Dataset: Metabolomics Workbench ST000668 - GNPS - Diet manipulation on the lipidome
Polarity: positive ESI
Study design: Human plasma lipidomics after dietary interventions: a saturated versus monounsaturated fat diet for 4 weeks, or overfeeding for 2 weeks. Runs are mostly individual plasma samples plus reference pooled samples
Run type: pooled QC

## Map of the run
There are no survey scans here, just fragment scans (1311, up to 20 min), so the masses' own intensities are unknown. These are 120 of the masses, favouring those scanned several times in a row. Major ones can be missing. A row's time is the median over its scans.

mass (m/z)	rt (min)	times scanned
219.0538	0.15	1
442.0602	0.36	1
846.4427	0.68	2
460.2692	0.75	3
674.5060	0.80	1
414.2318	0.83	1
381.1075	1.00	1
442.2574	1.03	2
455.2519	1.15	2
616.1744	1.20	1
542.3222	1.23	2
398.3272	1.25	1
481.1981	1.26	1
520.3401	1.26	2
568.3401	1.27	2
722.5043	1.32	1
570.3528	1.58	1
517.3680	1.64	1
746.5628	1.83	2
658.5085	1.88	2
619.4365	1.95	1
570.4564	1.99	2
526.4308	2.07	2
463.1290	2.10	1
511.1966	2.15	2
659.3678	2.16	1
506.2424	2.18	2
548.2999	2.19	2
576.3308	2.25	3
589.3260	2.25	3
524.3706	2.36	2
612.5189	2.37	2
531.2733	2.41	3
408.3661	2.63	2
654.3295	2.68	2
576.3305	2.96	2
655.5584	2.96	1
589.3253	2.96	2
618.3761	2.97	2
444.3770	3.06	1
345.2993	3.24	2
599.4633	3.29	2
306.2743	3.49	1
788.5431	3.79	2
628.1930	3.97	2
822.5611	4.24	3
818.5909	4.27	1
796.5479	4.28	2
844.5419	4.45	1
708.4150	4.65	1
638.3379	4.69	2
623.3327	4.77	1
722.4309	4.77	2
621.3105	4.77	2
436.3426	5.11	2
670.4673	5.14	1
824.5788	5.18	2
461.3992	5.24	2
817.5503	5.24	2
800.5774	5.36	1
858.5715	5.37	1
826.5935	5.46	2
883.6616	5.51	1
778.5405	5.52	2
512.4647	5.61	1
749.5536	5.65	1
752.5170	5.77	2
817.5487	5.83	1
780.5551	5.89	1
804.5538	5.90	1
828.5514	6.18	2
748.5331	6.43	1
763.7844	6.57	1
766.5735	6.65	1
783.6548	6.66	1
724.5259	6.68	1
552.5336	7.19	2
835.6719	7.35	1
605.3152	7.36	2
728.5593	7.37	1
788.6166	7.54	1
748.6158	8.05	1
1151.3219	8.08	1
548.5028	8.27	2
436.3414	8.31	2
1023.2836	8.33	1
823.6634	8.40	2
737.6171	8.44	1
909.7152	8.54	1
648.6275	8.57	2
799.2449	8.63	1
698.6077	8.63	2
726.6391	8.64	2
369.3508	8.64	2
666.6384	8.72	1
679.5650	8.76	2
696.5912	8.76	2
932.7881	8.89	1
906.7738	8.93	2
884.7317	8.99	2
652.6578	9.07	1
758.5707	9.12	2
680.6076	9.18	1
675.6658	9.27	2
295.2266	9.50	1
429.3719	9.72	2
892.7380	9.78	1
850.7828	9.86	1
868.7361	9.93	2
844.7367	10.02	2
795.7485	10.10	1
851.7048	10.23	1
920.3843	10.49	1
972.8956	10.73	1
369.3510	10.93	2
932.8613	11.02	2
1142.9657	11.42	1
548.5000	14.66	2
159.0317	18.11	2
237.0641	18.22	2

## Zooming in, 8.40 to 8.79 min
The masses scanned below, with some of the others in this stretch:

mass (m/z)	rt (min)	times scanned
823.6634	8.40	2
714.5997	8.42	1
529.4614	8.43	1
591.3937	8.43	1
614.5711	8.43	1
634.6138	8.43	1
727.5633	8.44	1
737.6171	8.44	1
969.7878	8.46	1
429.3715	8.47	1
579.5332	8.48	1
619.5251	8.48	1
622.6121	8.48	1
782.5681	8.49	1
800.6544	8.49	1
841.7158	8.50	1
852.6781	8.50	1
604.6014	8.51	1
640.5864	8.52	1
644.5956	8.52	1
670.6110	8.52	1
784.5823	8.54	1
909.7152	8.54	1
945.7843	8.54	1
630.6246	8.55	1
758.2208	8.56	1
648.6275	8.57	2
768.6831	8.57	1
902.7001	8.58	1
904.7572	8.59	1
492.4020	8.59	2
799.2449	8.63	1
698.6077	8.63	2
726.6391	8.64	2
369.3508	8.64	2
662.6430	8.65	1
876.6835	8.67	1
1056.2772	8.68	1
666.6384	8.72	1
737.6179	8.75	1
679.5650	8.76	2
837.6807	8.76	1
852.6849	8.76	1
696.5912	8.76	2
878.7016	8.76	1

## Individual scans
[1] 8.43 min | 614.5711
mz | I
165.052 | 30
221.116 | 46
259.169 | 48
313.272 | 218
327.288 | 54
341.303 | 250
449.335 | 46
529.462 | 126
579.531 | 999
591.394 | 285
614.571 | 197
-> Lipid: DG 16:0_18:0 (C37H72O5, [M+NH4]+).
Peak assignments: 313.272 C19H37O3+; 327.288 C20H39O3+; 341.303 C21H41O3+; 579.531 C37H71O4+ loss of H2O + NH3; 614.571 precursor

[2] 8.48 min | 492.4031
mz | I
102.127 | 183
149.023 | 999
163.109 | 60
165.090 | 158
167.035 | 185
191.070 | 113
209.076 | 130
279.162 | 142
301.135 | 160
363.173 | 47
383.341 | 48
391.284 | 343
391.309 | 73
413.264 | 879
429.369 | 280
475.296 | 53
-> Best ion formula, uncertain: C30H54NO4+. Possibly formed in the source.
Peak assignments: 102.127 C6H16N+; 149.023 C8H5O3+; 165.090 C10H13O2+; 191.070 C11H11O3+; 391.284 C24H39O4+ loss of C6H15N; 429.369 C29H49O2+ loss of CH5NO2

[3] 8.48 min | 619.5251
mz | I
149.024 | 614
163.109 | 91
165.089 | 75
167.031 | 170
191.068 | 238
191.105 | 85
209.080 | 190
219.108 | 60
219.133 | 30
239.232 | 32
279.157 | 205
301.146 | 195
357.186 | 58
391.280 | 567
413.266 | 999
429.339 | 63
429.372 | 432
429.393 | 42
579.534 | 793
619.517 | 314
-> Appears at about the same time as scan 1, and together they fit one molecule, C37H72O5, as [M+NH4]+ there and [M+Na]+ here. The ion is then C37H72NaO5+.
Peak assignments: 163.109 C9H16NaO+; 165.089 C8H14NaO2+; 167.031 C6H8NaO4+; 391.280 C22H40NaO4+; 429.372 C27H50NaO2+ loss of C10H22O3; 429.393 C26H53O4+ loss of C11H19NaO

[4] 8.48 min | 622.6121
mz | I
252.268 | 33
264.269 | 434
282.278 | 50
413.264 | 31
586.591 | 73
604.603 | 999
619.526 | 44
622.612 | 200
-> Lipid: Cer 18:1;O2/22:0 (C40H79NO3, [M+H]+). Double-bond positions are not determined.
Peak assignments: 264.269 C18H34N+; 282.278 C18H36NO+; 586.591 C40H76NO+ loss of 2 H2O; 604.603 C40H78NO2+ loss of H2O; 622.612 precursor

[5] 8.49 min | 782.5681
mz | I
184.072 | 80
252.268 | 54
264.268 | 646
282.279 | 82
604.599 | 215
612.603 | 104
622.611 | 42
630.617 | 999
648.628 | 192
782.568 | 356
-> Best ion formula, uncertain: C42H82NNaO8P+. Another ion of the same compound would help confirm this.
Peak assignments: 252.268 C17H34N+; 264.268 C18H34N+; 282.279 C18H36NO+; 612.603 C40H79NNaO+ loss of C2H3O7P; 622.611 C40H80NO3+ loss of C2H2NaO5P; 630.617 C40H81NNaO2+ loss of C2HO6P; 782.568 precursor

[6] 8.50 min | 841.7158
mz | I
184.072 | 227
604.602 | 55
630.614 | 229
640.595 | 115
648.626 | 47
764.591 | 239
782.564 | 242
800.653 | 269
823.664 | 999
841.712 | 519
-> Best ion formula, uncertain: C49H98N2O6P+. Some main peaks are unassigned, so the spectrum may be mixed.

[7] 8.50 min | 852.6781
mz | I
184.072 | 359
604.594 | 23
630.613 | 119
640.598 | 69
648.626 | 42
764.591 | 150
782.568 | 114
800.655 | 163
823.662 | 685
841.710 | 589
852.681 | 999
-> Lipid: PC O-42:4 (C50H94NO7P, [M+H]+).
Peak assignments: 184.072 C5H15NO4P+; 630.613 C42H80NO2+; 648.626 C42H82NO3+; 764.591 C45H83NO6P+ loss of C5H12O; 800.655 C46H91NO7P+ loss of C4H4; 852.681 precursor

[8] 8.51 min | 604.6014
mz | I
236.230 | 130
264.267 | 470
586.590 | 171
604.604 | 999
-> Comes out with scan 4, and the two masses fit one molecule, C40H79NO3, as [M+H]+ there and [M+H-H2O]+ here. Probably Cer 40:1;O2, C40H79NO3, as [M+H-H2O]+.
Peak assignments: 264.267 C18H34N+; 586.590 C40H76NO+ loss of H2O; 604.604 precursor

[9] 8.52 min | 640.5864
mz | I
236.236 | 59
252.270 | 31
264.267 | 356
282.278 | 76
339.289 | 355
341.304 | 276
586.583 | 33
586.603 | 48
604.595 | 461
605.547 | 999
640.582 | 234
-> The ion is C39H78NO5+.
Peak assignments: 236.236 C16H30N+; 264.267 C18H34N+; 282.278 C18H36NO+; 339.289 C21H39O3+; 341.304 C21H41O3+; 605.547 C39H73O4+ loss of H2O + NH3; 640.582 precursor

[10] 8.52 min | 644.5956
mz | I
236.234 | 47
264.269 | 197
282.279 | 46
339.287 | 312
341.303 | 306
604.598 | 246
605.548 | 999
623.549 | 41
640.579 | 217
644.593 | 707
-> Appears at about the same time as scan 4, and together they fit one molecule, C40H79NO3, as [M+H]+ there and [M+Na]+ here. So this ion is probably C40H79NNaO3+.

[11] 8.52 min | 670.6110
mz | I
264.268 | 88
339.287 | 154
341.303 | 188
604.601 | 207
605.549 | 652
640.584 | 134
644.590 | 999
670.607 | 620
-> Tentatively the lipid Cer 42:2;O2 (C42H81NO3, [M+Na]+). This scan alone may not settle the call.
Peak assignments: 264.268 C18H34N+; 341.303 C21H41O3+; 644.590 C40H79NNaO3+ loss of C2H2; 670.607 precursor

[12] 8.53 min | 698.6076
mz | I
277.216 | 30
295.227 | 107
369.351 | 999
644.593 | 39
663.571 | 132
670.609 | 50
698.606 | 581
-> C45H80NO4+; most likely C45H76O4 as [M+NH4]+. No structure assigned. Likely class: Steroids and steroid derivatives.
Peak assignments: 295.227 C18H31O3+; 369.351 C27H45+; 663.571 C45H75O3+ loss of H2O + NH3; 670.609 C44H80NO3+ loss of CO; 698.606 precursor

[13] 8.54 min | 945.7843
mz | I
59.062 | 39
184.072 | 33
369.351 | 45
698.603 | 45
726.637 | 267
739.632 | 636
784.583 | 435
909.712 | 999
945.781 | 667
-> Best ion formula, uncertain: C57H105N2O8+. Another ion of the same compound would help confirm this.

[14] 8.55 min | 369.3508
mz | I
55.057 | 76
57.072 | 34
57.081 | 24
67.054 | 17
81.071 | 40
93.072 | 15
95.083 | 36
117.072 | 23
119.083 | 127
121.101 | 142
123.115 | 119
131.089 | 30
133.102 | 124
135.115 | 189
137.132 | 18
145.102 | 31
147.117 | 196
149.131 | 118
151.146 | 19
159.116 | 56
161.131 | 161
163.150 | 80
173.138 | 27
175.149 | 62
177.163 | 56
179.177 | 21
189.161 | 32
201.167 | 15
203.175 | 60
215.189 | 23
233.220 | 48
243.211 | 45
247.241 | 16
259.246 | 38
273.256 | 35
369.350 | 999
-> Best ion formula, uncertain: C27H45+. This scan alone may not settle the call.

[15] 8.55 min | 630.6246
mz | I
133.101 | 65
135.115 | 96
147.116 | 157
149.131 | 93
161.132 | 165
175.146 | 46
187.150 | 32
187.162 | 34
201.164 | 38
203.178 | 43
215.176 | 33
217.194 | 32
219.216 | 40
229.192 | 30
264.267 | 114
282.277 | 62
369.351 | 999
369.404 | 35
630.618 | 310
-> Low-mass fragments fit 161.132 C12H17+, 133.101 C10H13+.

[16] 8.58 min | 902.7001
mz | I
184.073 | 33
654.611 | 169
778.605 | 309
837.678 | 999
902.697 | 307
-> Best ion formula, uncertain: C52H97NNaO9+. Another ion of the same compound would help confirm this.
Peak assignments: 654.611 C42H81NNaO2+; 902.697 precursor

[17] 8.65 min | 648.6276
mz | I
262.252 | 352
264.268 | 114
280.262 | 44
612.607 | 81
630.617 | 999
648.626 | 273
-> Elutes with scan 11, and together they fit one molecule, C42H81NO3, as [M+Na]+ there and [M+H]+ here. That would make the ion C42H82NO3+.
Peak assignments: 262.252 C18H32N+; 264.268 C18H34N+; 280.262 C18H34NO+; 612.607 C42H78NO+ loss of 2 H2O; 630.617 C42H80NO2+ loss of H2O; 648.626 precursor

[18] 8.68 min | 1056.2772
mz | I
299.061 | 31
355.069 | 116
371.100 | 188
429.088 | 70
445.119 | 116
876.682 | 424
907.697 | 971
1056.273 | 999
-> Likely siloxane background ion. This scan alone may not settle the call.

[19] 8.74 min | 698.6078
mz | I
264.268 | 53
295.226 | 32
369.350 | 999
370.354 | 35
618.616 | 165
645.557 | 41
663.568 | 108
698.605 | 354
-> C45H80NO4+; most likely C45H76O4 as [M+NH4]+. No structure assigned. Likely class: Steroids and steroid derivatives.
Peak assignments: 264.268 C18H34N+; 369.350 C27H45+; 645.557 C45H73O2+ loss of 2 H2O + NH3; 663.568 C45H75O3+ loss of H2O + NH3; 698.605 precursor

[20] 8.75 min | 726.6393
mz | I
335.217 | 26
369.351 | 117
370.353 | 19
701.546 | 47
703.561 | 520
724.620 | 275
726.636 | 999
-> Best ion formula, uncertain: C47H84NO4+. This scan alone may not settle the call.

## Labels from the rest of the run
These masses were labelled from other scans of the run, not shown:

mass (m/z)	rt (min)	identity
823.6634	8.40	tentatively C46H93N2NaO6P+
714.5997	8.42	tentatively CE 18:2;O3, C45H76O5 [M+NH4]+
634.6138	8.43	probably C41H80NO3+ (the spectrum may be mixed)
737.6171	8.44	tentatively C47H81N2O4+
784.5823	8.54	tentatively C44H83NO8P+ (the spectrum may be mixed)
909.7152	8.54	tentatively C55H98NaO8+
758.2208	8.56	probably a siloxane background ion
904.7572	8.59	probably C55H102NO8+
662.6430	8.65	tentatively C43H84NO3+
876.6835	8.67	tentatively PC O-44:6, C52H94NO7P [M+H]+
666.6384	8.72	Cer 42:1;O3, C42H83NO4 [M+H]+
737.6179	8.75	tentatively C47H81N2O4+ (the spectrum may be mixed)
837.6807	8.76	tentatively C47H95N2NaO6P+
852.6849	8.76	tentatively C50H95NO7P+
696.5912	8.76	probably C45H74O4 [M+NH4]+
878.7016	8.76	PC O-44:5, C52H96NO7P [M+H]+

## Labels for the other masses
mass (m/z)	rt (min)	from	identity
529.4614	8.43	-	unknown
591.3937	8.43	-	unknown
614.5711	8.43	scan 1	DG 16:0_18:0, C37H72O5 [M+NH4]+
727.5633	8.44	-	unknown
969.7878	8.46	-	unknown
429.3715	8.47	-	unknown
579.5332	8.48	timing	probably [M+H-H2O]+ of the molecule that gives 614.5711 (DG 16:0_18:0)
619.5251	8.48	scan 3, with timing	probably [M+Na]+ of the molecule that gives 614.5711 (DG 16:0_18:0)
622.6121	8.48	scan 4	Cer 18:1;O2/22:0, C40H79NO3 [M+H]+
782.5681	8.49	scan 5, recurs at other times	tentatively C42H82NNaO8P+ (perhaps background, or a peak's tail)
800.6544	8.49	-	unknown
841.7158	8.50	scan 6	tentatively C49H98N2O6P+ (the spectrum may be mixed)
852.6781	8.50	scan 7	PC O-42:4, C50H94NO7P [M+H]+
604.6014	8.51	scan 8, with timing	probably [M+H-H2O]+ of the molecule that gives 622.6121 (Cer 18:1;O2/22:0)
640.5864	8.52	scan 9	C39H78NO5+
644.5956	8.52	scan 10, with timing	probably [M+Na]+ of the molecule that gives 622.6121 (Cer 18:1;O2/22:0)
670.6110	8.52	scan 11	tentatively Cer 42:2;O2, C42H81NO3 [M+Na]+
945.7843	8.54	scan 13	tentatively C57H105N2O8+
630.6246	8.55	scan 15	unknown
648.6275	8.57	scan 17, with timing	probably [M+H]+ of the molecule that gives 670.6110 (tentatively Cer 42:2;O2)
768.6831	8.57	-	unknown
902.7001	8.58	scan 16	tentatively C52H97NNaO9+
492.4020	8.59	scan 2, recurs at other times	tentatively C30H54NO4+ (perhaps background, or a peak's tail)
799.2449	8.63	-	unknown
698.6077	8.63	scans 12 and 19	probably C45H76O4 [M+NH4]+
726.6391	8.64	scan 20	tentatively C47H84NO4+
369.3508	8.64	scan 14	tentatively C27H45+
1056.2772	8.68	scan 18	probably a siloxane background ion
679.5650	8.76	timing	probably [M+H]+ of the molecule that gives 696.5912 (C45H74O4)

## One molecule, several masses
- At 8.43 min, 3 masses probably come from one molecule, DG 16:0_18:0 (C37H72O5): 614.5711 [M+NH4]+, 619.5251 [M+Na]+ and 579.5332 [M+H-H2O]+.
- At 8.48 min, 3 masses probably come from one molecule, Cer 18:1;O2/22:0 (C40H79NO3): 622.6121 [M+H]+, 644.5956 [M+Na]+ and 604.6014 [M+H-H2O]+.
- At 8.52 min, 2 masses probably come from one molecule, tentatively Cer 42:2;O2 (C42H81NO3): 670.6110 [M+Na]+ and 648.6275 [M+H]+.
- At 8.76 min, 2 masses probably come from one molecule, C45H74O4: 696.5912 [M+NH4]+ and 679.5650 [M+H]+.